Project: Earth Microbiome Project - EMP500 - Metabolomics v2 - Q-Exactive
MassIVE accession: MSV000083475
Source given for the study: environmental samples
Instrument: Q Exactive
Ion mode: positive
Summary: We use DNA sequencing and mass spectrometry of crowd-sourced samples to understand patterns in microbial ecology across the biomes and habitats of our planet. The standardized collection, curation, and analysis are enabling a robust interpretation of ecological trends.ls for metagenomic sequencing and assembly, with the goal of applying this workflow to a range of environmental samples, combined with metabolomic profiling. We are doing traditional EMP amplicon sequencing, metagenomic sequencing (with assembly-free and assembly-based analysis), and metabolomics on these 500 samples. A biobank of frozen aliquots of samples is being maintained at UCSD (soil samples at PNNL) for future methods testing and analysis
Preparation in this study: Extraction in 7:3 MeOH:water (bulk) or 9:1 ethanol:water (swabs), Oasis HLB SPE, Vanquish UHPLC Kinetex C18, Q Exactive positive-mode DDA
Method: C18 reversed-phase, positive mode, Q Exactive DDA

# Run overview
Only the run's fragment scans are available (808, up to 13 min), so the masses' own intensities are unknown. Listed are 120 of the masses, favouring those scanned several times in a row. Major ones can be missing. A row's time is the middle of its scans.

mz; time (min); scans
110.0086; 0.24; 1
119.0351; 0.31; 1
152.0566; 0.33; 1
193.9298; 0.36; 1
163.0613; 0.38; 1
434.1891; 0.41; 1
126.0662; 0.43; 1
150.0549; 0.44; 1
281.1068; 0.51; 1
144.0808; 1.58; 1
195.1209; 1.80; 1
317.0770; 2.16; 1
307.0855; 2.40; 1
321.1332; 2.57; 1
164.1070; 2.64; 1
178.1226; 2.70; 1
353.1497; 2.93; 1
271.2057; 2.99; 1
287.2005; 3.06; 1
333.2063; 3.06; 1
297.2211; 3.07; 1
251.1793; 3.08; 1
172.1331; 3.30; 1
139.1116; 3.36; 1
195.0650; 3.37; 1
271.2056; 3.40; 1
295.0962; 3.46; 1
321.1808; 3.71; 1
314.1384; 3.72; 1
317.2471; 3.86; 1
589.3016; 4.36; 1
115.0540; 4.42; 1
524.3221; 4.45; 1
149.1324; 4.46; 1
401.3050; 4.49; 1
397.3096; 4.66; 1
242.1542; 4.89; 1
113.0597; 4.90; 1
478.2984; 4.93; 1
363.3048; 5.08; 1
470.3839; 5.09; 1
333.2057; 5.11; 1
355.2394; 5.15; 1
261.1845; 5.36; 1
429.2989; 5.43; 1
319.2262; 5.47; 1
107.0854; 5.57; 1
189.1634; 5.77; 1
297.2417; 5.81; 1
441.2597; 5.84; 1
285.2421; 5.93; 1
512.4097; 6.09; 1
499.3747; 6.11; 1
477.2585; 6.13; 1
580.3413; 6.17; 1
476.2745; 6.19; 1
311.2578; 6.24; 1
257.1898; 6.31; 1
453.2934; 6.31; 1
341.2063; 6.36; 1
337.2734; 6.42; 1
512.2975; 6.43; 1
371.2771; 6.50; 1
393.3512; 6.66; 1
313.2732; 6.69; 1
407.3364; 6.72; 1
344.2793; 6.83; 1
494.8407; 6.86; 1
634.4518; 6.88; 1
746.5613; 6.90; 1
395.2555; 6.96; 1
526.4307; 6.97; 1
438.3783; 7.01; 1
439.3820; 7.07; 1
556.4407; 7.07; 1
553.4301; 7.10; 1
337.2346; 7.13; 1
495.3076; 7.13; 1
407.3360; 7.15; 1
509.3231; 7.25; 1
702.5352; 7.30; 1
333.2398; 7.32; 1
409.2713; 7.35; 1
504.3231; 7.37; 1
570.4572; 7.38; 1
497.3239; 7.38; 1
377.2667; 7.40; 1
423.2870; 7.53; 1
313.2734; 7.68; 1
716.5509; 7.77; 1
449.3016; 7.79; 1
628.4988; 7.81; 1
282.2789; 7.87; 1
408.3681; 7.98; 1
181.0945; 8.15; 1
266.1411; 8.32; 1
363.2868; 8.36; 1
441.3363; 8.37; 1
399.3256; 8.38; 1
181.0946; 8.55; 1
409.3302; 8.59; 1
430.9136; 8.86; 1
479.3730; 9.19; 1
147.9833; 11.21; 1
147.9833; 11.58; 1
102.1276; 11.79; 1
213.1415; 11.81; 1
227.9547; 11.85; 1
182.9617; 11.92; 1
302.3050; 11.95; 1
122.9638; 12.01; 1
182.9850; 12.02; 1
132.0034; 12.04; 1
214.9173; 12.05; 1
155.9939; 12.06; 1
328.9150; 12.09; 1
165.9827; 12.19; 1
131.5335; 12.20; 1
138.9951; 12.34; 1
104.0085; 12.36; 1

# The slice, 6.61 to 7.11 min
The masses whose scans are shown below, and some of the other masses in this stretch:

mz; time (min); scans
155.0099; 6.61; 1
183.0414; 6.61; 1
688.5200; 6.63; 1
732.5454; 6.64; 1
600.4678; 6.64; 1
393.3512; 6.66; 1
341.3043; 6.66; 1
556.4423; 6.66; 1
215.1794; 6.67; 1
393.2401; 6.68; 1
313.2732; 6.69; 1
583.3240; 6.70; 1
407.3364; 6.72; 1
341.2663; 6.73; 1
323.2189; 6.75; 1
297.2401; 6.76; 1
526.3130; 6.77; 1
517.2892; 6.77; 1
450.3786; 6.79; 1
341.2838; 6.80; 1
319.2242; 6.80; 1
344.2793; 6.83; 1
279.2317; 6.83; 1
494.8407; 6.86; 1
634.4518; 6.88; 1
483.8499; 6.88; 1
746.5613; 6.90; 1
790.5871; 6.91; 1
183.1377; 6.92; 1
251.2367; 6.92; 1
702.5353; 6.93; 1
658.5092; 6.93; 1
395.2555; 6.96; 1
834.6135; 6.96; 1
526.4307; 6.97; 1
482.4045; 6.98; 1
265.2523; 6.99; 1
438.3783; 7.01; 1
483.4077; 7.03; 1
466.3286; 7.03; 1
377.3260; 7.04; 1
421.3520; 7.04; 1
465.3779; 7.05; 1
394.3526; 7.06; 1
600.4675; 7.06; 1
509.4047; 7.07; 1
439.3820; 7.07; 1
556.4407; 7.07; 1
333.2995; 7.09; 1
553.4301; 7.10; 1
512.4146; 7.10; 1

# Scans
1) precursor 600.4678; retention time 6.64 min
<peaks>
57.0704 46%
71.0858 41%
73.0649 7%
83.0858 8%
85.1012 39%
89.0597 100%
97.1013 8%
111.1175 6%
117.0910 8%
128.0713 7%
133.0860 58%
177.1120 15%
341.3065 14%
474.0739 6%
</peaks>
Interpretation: Composition C30H66NO10+; not identified further. Class: Organooxygen compounds.
Peak formulas, by exact mass: 57.0704: C4H9+; 71.0858: C5H11+; 73.0649: C4H9O+; 83.0858: C6H11+; 85.1012: C6H13+; 89.0597: C4H9O2+; 97.1013: C7H13+; 111.1175: C8H15+; 117.0910: C6H13O2+; 133.0860: C6H13O3+; 177.1120: C8H17O4+

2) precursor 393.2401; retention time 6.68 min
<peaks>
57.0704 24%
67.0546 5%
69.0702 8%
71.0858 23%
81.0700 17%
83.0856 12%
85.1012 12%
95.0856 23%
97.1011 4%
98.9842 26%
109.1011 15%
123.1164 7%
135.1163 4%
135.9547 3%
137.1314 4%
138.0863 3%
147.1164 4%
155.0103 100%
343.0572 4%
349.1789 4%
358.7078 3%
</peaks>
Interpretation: Composition C19H38O6P+; not identified further.
Peak formulas, by exact mass: 57.0704: C4H9+; 67.0546: C5H7+; 69.0702: C5H9+; 71.0858: C5H11+; 81.0700: C6H9+; 83.0856: C6H11+; 85.1012: C6H13+; 95.0856: C7H11+; 97.1011: C7H13+; 98.9842: H4O4P+; 109.1011: C8H13+; 123.1164: C9H15+; 155.0103: C3H8O5P+

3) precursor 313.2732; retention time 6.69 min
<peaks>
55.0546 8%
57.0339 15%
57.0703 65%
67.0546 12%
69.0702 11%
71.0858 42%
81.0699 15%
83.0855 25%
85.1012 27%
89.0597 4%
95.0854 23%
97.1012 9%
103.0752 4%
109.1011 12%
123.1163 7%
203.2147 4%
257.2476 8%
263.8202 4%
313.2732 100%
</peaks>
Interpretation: Composition C19H37O3+; not identified further.
Peak formulas, by exact mass: 55.0546: C4H7+; 57.0339: C3H5O+; 57.0703: C4H9+; 67.0546: C5H7+; 69.0702: C5H9+; 71.0858: C5H11+; 81.0699: C6H9+; 83.0855: C6H11+; 85.1012: C6H13+; 95.0854: C7H11+; 97.1012: C7H13+; 103.0752: C5H11O2+; 109.1011: C8H13+; 123.1163: C9H15+; 257.2476: C16H33O2+; 313.2732: C19H37O3+ (precursor)

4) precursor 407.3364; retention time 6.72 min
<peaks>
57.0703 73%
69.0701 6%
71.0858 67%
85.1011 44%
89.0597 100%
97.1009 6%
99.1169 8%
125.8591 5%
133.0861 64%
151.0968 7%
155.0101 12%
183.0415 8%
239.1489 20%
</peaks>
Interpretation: Formula C22H46O6, ion [M+H]+. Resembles Laureth-5 (CCCCCCCCCCCCOCCOCCOCCOCCOCCO) but not peak for peak; possibly an isomer. Chain, branch and double-bond positions are not determined.
Peak formulas, by exact mass: 57.0703: C4H9+; 69.0701: C5H9+; 71.0858: C5H11+; 85.1011: C6H13+; 97.1009: C7H13+; 99.1169: C7H15+; 151.0968: C6H15O4+; 239.1489: C10H23O6+

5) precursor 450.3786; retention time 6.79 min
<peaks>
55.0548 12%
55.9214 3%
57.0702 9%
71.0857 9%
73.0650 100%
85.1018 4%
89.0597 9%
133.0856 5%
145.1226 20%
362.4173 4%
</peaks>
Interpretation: Tentative composition C24H52NO6+. Another ion of the same compound would help confirm this.
Peak formulas, by exact mass: 55.0548: C4H7+; 57.0702: C4H9+; 71.0857: C5H11+; 73.0650: C4H9O+; 145.1226: C8H17O2+

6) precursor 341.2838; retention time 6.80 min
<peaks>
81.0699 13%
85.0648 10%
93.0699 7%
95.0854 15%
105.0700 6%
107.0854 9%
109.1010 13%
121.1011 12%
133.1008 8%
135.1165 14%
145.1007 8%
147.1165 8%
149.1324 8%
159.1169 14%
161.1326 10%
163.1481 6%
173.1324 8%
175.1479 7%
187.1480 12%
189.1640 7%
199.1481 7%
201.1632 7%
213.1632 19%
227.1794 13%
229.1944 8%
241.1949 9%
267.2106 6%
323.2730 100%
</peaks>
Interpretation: C24H40O3, seen as [M+H-2H2O]+. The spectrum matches Lithocholic acid, C12CCC3C(CCC4(C)C(C(C)CCC(=O)O)CCC34)C1(C)CCC(O)C2 (MSI level 2).
Peak formulas, by exact mass: 81.0699: C6H9+; 85.0648: C5H9O+; 93.0699: C7H9+; 95.0854: C7H11+; 105.0700: C8H9+; 107.0854: C8H11+; 109.1010: C8H13+; 121.1011: C9H13+; 133.1008: C10H13+; 135.1165: C10H15+; 145.1007: C11H13+; 147.1165: C11H15+; 149.1324: C11H17+; 159.1169: C12H15+; 161.1326: C12H17+; 163.1481: C12H19+; 173.1324: C13H17+; 175.1479: C13H19+; 187.1480: C14H19+; 189.1640: C14H21+; 199.1481: C15H19+; 201.1632: C15H21+; 213.1632: C16H21+; 227.1794: C17H23+; 229.1944: C17H25+; 241.1949: C18H25+; 267.2106: C20H27+; 323.2730: C24H35+

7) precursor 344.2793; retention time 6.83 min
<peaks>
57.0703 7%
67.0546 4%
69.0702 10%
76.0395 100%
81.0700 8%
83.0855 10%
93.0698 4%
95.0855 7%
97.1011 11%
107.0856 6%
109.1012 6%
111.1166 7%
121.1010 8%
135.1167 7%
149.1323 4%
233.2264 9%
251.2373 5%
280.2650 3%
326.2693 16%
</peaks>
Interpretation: Composition C19H38NO4+; not identified further.
Peak formulas, by exact mass: 57.0703: C4H9+; 69.0702: C5H9+; 76.0395: C2H6NO2+; 81.0700: C6H9+; 83.0855: C6H11+; 93.0698: C7H9+; 95.0855: C7H11+; 97.1011: C7H13+; 107.0856: C8H11+; 109.1012: C8H13+; 111.1166: C8H15+; 121.1010: C9H13+; 135.1167: C10H15+; 233.2264: C17H29+; 251.2373: C17H31O+; 326.2693: C19H36NO3+

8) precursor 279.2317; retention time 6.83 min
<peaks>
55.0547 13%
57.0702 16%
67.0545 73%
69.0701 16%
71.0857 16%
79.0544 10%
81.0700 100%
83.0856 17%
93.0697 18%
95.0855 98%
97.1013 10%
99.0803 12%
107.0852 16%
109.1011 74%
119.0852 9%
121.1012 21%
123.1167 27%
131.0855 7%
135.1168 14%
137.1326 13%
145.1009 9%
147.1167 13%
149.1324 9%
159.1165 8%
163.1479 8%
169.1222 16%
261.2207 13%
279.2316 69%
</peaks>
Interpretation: Composition C18H31O2+; not identified further.
Peak formulas, by exact mass: 55.0547: C4H7+; 57.0702: C4H9+; 67.0545: C5H7+; 69.0701: C5H9+; 71.0857: C5H11+; 79.0544: C6H7+; 81.0700: C6H9+; 83.0856: C6H11+; 93.0697: C7H9+; 95.0855: C7H11+; 97.1013: C7H13+; 99.0803: C6H11O+; 107.0852: C8H11+; 109.1011: C8H13+; 119.0852: C9H11+; 121.1012: C9H13+; 123.1167: C9H15+; 131.0855: C10H11+; 135.1168: C10H15+; 137.1326: C10H17+; 145.1009: C11H13+; 147.1167: C11H15+; 149.1324: C11H17+; 163.1479: C12H19+; 169.1222: C10H17O2+; 261.2207: C18H29O+; 279.2316: C18H31O2+ (precursor)

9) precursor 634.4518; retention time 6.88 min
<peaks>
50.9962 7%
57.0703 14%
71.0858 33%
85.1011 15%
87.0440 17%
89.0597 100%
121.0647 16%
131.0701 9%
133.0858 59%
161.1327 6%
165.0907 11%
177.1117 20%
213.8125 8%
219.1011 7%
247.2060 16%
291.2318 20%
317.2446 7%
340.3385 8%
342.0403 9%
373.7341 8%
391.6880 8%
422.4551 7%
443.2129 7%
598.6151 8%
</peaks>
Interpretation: Level 3: C33H60O10 | [M+NH4]+ | Nonoxynol-9 or isomer | CCCCCCCCCc1ccc(OCCOCCOCCOCCOCCOCCOCCOCCOCCO)cc1.
Peak formulas, by exact mass: 57.0703: C4H9+; 71.0858: C5H11+; 85.1011: C6H13+; 87.0440: C4H7O2+; 89.0597: C4H9O2+; 121.0647: C8H9O+; 131.0701: C6H11O3+; 133.0858: C6H13O3+; 165.0907: C10H13O2+; 177.1117: C8H17O4+; 247.2060: C17H27O+; 291.2318: C19H31O2+

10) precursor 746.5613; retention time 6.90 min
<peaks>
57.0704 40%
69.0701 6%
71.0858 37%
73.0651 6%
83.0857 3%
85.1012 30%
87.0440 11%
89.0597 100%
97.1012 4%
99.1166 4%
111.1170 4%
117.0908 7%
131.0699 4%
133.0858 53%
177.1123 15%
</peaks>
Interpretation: Likely formula C37H76O13 ([M+NH4]+, ion C37H80NO13+).
Peak formulas, by exact mass: 57.0704: C4H9+; 69.0701: C5H9+; 71.0858: C5H11+; 73.0651: C4H9O+; 85.1012: C6H13+; 87.0440: C4H7O2+; 89.0597: C4H9O2+; 99.1166: C7H15+; 117.0908: C6H13O2+; 133.0858: C6H13O3+; 177.1123: C8H17O4+

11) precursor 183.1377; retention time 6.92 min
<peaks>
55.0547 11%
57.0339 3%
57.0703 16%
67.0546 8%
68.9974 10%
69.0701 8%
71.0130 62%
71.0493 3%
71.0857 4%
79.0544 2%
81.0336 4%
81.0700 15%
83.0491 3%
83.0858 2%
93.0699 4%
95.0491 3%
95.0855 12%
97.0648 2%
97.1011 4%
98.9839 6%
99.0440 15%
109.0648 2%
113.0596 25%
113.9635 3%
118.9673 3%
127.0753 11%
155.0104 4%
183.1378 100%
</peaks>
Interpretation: Likely formula C11H18O2 ([M+H]+, ion C11H19O2+).
Peak formulas, by exact mass: 55.0547: C4H7+; 57.0339: C3H5O+; 57.0703: C4H9+; 67.0546: C5H7+; 68.9974: C3HO2+; 69.0701: C5H9+; 71.0130: C3H3O2+; 71.0493: C4H7O+; 71.0857: C5H11+; 81.0336: C5H5O+; 81.0700: C6H9+; 83.0491: C5H7O+; 93.0699: C7H9+; 95.0491: C6H7O+; 95.0855: C7H11+; 97.1011: C7H13+; 99.0440: C5H7O2+; 113.0596: C6H9O2+; 127.0753: C7H11O2+; 183.1378: C11H19O2+ (precursor)
Chance of each structure for C11H18O2 [M+H]+: 2-hexyl-2,3-dihydropyran-4-one, CCCCCCC1CC(=O)C=CO1: 0.18; 4-hexyl-3-hydroxycyclopent-2-en-1-one, CCCCCCC1CC(=O)C=C1O: 0.04; 3-methyl-2-pentyl-2,3-dihydropyran-4-one, CCCCCC1OC=CC(=O)C1C: 0.04; 2-methyl-2-pentyl-3H-pyran-4-one, CCCCCC1(C)CC(=O)C=CO1: 0.04; none of these: 0.70

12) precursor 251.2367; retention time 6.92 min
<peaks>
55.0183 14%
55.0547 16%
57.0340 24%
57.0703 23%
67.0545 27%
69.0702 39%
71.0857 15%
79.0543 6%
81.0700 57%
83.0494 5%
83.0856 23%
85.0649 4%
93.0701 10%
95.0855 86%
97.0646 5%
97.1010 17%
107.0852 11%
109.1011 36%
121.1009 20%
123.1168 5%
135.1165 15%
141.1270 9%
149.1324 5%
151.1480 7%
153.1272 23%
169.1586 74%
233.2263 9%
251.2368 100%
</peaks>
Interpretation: Composition C17H31O+; not identified further. Class: Organooxygen compounds.
Peak formulas, by exact mass: 55.0183: C3H3O+; 55.0547: C4H7+; 57.0340: C3H5O+; 57.0703: C4H9+; 67.0545: C5H7+; 69.0702: C5H9+; 71.0857: C5H11+; 79.0543: C6H7+; 81.0700: C6H9+; 83.0494: C5H7O+; 83.0856: C6H11+; 85.0649: C5H9O+; 93.0701: C7H9+; 95.0855: C7H11+; 97.0646: C6H9O+; 97.1010: C7H13+; 107.0852: C8H11+; 109.1011: C8H13+; 121.1009: C9H13+; 123.1168: C9H15+; 135.1165: C10H15+; 141.1270: C9H17O+; 149.1324: C11H17+; 151.1480: C11H19+; 153.1272: C10H17O+; 169.1586: C11H21O+; 233.2263: C17H29+; 251.2368: C17H31O+ (precursor)

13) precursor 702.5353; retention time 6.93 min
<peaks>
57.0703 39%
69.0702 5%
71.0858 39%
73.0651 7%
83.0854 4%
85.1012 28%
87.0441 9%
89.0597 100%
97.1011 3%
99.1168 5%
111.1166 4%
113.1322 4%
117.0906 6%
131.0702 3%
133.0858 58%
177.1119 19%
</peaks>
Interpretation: Likely formula C35H72O12 ([M+NH4]+, ion C35H76NO12+).
Peak formulas, by exact mass: 57.0703: C4H9+; 69.0702: C5H9+; 71.0858: C5H11+; 73.0651: C4H9O+; 85.1012: C6H13+; 87.0441: C4H7O2+; 89.0597: C4H9O2+; 99.1168: C7H15+; 113.1322: C8H17+; 117.0906: C6H13O2+; 133.0858: C6H13O3+; 177.1119: C8H17O4+

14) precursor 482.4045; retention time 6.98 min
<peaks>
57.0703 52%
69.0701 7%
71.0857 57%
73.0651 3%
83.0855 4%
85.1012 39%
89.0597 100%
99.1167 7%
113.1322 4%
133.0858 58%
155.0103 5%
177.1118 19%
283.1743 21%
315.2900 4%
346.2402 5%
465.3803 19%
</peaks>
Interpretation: Likely formula C25H52O7 ([M+NH4]+, ion C25H56NO7+).
Peak formulas, by exact mass: 57.0703: C4H9+; 69.0701: C5H9+; 71.0857: C5H11+; 83.0855: C6H11+; 85.1012: C6H13+; 99.1167: C7H15+; 113.1322: C8H17+; 283.1743: C12H27O7+

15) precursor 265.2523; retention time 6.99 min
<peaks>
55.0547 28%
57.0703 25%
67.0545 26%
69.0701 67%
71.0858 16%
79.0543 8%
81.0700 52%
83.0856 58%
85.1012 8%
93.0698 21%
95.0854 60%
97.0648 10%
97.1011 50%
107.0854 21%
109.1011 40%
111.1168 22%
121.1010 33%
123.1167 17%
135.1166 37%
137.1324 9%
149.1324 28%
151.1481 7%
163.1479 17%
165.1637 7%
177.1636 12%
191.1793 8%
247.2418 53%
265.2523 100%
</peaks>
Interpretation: Composition C18H33O+; not identified further.
Peak formulas, by exact mass: 55.0547: C4H7+; 57.0703: C4H9+; 67.0545: C5H7+; 69.0701: C5H9+; 71.0858: C5H11+; 79.0543: C6H7+; 81.0700: C6H9+; 83.0856: C6H11+; 85.1012: C6H13+; 93.0698: C7H9+; 95.0854: C7H11+; 97.0648: C6H9O+; 97.1011: C7H13+; 107.0854: C8H11+; 109.1011: C8H13+; 111.1168: C8H15+; 121.1010: C9H13+; 123.1167: C9H15+; 135.1166: C10H15+; 137.1324: C10H17+; 149.1324: C11H17+; 151.1481: C11H19+; 163.1479: C12H19+; 165.1637: C12H21+; 177.1636: C13H21+; 191.1793: C14H23+; 247.2418: C18H31+; 265.2523: C18H33O+ (precursor)

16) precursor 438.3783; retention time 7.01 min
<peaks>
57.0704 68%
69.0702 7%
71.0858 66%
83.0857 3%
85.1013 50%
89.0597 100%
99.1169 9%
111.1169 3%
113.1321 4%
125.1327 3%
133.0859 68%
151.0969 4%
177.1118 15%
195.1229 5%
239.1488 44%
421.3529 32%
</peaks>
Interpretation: Likely formula C23H48O6 ([M+NH4]+, ion C23H52NO6+). Class: Organooxygen compounds.
Peak formulas, by exact mass: 57.0704: C4H9+; 69.0702: C5H9+; 71.0858: C5H11+; 85.1013: C6H13+; 99.1169: C7H15+; 195.1229: C8H19O5+; 239.1488: C10H23O6+; 421.3529: C23H49O6+

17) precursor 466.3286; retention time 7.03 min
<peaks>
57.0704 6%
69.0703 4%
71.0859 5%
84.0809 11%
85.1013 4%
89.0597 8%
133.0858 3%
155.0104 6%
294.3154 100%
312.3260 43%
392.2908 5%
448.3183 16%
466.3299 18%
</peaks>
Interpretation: Likely formula C23H48NO6P ([M+H]+, ion C23H49NO6P+).
Peak formulas, by exact mass: 57.0704: C4H9+; 69.0703: C5H9+; 71.0859: C5H11+; 84.0809: C5H10N+; 155.0104: C3H8O5P+; 294.3154: C20H40N+; 312.3260: C20H42NO+; 448.3183: C23H47NO5P+; 466.3299: C23H49NO6P+ (precursor)

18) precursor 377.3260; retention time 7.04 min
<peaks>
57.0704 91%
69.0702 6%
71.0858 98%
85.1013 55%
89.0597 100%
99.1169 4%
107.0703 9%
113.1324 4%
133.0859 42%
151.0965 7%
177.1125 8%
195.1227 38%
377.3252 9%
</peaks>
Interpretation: Composition C21H45O5+; not identified further.
Peak formulas, by exact mass: 57.0704: C4H9+; 69.0702: C5H9+; 71.0858: C5H11+; 85.1013: C6H13+; 99.1169: C7H15+; 107.0703: C4H11O3+; 151.0965: C6H15O4+; 195.1227: C8H19O5+; 377.3252: C21H45O5+ (precursor)

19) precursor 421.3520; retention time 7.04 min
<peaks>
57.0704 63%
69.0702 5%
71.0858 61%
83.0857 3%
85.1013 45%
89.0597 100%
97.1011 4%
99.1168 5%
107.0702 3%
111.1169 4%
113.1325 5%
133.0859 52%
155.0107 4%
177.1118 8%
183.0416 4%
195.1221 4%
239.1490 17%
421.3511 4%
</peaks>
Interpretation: Comes out with scan 16, and together they fit one molecule, C23H48O6, as [M+NH4]+ there and [M+H]+ here. That would make the ion C23H49O6+.
Peak formulas, by exact mass: 57.0704: C4H9+; 69.0702: C5H9+; 71.0858: C5H11+; 85.1013: C6H13+; 99.1168: C7H15+; 113.1325: C8H17+; 195.1221: C8H19O5+; 239.1490: C10H23O6+; 421.3511: C23H49O6+ (precursor)
Chance of each structure for C23H48O6 [M+H]+: 2-[2-[2-[2-(2-tridecoxyethoxy)ethoxy]ethoxy]ethoxy]ethanol, CCCCCCCCCCCCCOCCOCCOCCOCCOCCO: 0.48; none of these: 0.52

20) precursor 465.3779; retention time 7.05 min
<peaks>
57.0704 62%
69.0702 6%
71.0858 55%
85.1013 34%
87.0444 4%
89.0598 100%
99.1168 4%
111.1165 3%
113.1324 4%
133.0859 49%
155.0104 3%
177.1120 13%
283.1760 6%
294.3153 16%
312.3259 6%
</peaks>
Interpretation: Elutes with scan 14, and the two masses fit one molecule, C25H52O7, as [M+NH4]+ there and [M+H]+ here. So this ion is probably C25H53O7+.
Peak formulas, by exact mass: 57.0704: C4H9+; 69.0702: C5H9+; 71.0858: C5H11+; 85.1013: C6H13+; 87.0444: C4H7O2+; 99.1168: C7H15+; 113.1324: C8H17+; 283.1760: C12H27O7+

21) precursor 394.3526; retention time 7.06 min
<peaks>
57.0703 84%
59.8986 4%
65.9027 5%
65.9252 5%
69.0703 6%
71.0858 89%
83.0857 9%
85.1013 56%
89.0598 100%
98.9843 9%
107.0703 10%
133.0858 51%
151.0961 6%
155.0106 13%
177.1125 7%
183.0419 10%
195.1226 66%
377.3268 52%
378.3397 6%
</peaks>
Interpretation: Likely formula C21H44O5 ([M+NH4]+, ion C21H48NO5+). Class: Organooxygen compounds.
Peak formulas, by exact mass: 57.0703: C4H9+; 69.0703: C5H9+; 71.0858: C5H11+; 83.0857: C6H11+; 85.1013: C6H13+; 107.0703: C4H11O3+; 151.0961: C6H15O4+; 195.1226: C8H19O5+; 377.3268: C21H45O5+

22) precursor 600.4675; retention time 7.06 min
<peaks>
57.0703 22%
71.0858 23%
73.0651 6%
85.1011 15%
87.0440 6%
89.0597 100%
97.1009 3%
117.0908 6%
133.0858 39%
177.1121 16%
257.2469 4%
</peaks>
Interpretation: Putatively Polidocanol (C30H62O10, [M+NH4]+): CCCCCCCCCCCCOCCOCCOCCOCCOCCOCCOCCOCCOCCO Chain isomers are possible.
Peak formulas, by exact mass: 57.0703: C4H9+; 71.0858: C5H11+; 73.0651: C4H9O+; 85.1011: C6H13+; 89.0597: C4H9O2+; 117.0908: C6H13O2+; 133.0858: C6H13O3+; 177.1121: C8H17O4+; 257.2469: C16H33O2+

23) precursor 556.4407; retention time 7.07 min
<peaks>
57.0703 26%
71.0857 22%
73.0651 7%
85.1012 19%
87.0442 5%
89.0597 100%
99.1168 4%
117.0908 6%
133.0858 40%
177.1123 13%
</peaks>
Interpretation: [M+NH4]+ of C28H58O9; probably Octaethylene glycol monododecyl ether, CCCCCCCCCCCCOCCOCCOCCOCCOCCOCCOCCOCCO or a near isomer. Class: Organooxygen compounds.
Peak formulas, by exact mass: 57.0703: C4H9+; 71.0857: C5H11+; 73.0651: C4H9O+; 85.1012: C6H13+; 87.0442: C4H7O2+; 89.0597: C4H9O2+; 117.0908: C6H13O2+; 133.0858: C6H13O3+; 177.1123: C8H17O4+

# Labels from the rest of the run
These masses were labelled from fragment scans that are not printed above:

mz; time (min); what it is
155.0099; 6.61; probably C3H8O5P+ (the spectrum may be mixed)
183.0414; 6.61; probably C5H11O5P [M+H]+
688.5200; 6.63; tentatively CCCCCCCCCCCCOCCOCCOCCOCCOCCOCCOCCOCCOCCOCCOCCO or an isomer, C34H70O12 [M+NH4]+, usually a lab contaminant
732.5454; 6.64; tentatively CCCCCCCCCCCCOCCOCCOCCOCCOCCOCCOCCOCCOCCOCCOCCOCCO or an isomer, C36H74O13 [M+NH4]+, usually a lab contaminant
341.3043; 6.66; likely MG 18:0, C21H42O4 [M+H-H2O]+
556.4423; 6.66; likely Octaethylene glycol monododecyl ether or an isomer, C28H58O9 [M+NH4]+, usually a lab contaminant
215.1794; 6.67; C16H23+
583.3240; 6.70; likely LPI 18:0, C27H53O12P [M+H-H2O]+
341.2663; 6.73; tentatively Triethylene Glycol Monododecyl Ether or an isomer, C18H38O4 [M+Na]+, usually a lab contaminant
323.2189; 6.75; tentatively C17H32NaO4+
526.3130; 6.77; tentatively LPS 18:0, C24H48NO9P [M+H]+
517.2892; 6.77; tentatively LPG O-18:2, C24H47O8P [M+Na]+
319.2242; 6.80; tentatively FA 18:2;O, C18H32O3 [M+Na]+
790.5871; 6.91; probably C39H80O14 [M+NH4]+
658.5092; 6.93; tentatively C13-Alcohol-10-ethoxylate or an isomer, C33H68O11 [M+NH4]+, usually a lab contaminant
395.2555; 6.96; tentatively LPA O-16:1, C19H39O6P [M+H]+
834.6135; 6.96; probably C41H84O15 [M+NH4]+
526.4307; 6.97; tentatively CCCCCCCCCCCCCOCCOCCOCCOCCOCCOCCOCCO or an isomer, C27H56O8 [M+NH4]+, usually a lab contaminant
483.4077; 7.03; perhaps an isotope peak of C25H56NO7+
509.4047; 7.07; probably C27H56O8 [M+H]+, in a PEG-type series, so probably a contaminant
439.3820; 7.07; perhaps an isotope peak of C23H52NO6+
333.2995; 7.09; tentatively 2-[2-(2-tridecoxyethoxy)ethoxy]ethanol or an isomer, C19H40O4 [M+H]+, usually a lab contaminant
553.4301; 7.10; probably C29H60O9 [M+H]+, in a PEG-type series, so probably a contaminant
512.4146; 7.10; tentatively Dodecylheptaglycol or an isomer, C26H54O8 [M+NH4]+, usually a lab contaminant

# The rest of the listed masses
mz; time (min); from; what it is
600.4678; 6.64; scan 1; C30H66NO10+, in a PEG-type series, so probably a contaminant
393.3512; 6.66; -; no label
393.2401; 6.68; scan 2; C19H38O6P+
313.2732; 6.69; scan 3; C19H37O3+
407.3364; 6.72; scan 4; tentatively Laureth-5 or an isomer, C22H46O6 [M+H]+, usually a lab contaminant
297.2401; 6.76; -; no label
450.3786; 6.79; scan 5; tentatively C24H52NO6+
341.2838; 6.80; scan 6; putatively Lithocholic acid, C24H40O3 [M+H-2H2O]+
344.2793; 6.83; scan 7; C19H38NO4+
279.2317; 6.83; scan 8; C18H31O2+
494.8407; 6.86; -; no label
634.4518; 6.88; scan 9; tentatively Nonoxynol-9 or an isomer, C33H60O10 [M+NH4]+, usually a lab contaminant
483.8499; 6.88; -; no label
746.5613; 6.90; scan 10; probably C37H76O13 [M+NH4]+
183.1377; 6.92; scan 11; probably C11H18O2 [M+H]+
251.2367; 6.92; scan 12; C17H31O+
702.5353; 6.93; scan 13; probably C35H72O12 [M+NH4]+
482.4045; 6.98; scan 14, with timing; probably [M+NH4]+ of the molecule that gives 465.3779 (C25H52O7), in a PEG-type series, so probably a contaminant
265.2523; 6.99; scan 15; C18H33O+
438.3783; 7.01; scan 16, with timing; probably [M+NH4]+ of the molecule that gives 421.3520 (C23H48O6), in a PEG-type series, so probably a contaminant
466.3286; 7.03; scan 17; probably C23H48NO6P [M+H]+
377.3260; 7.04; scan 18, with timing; probably [M+H]+ of the molecule that gives 394.3526 (C21H44O5), in a PEG-type series, so probably a contaminant
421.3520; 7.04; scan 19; probably C23H48O6 [M+H]+, in a PEG-type series, so probably a contaminant
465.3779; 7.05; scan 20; probably C25H52O7 [M+H]+, in a PEG-type series, so probably a contaminant
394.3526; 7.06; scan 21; probably C21H44O5 [M+NH4]+, in a PEG-type series, so probably a contaminant
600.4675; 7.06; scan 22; putatively Polidocanol or an isomer, C30H62O10 [M+NH4]+, usually a lab contaminant
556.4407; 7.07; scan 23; likely Octaethylene glycol monododecyl ether or an isomer, C28H58O9 [M+NH4]+, usually a lab contaminant

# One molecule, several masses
- At 7.04 min, 2 masses probably come from one molecule, C23H48O6, in a PEG-type series, so probably a contaminant: 421.3520 [M+H]+ and 438.3783 [M+NH4]+.
- At 7.05 min, 2 masses probably come from one molecule, C25H52O7, in a PEG-type series, so probably a contaminant: 465.3779 [M+H]+ and 482.4045 [M+NH4]+.
- At 7.06 min, 2 masses probably come from one molecule, C21H44O5, in a PEG-type series, so probably a contaminant: 394.3526 [M+NH4]+ and 377.3260 [M+H]+.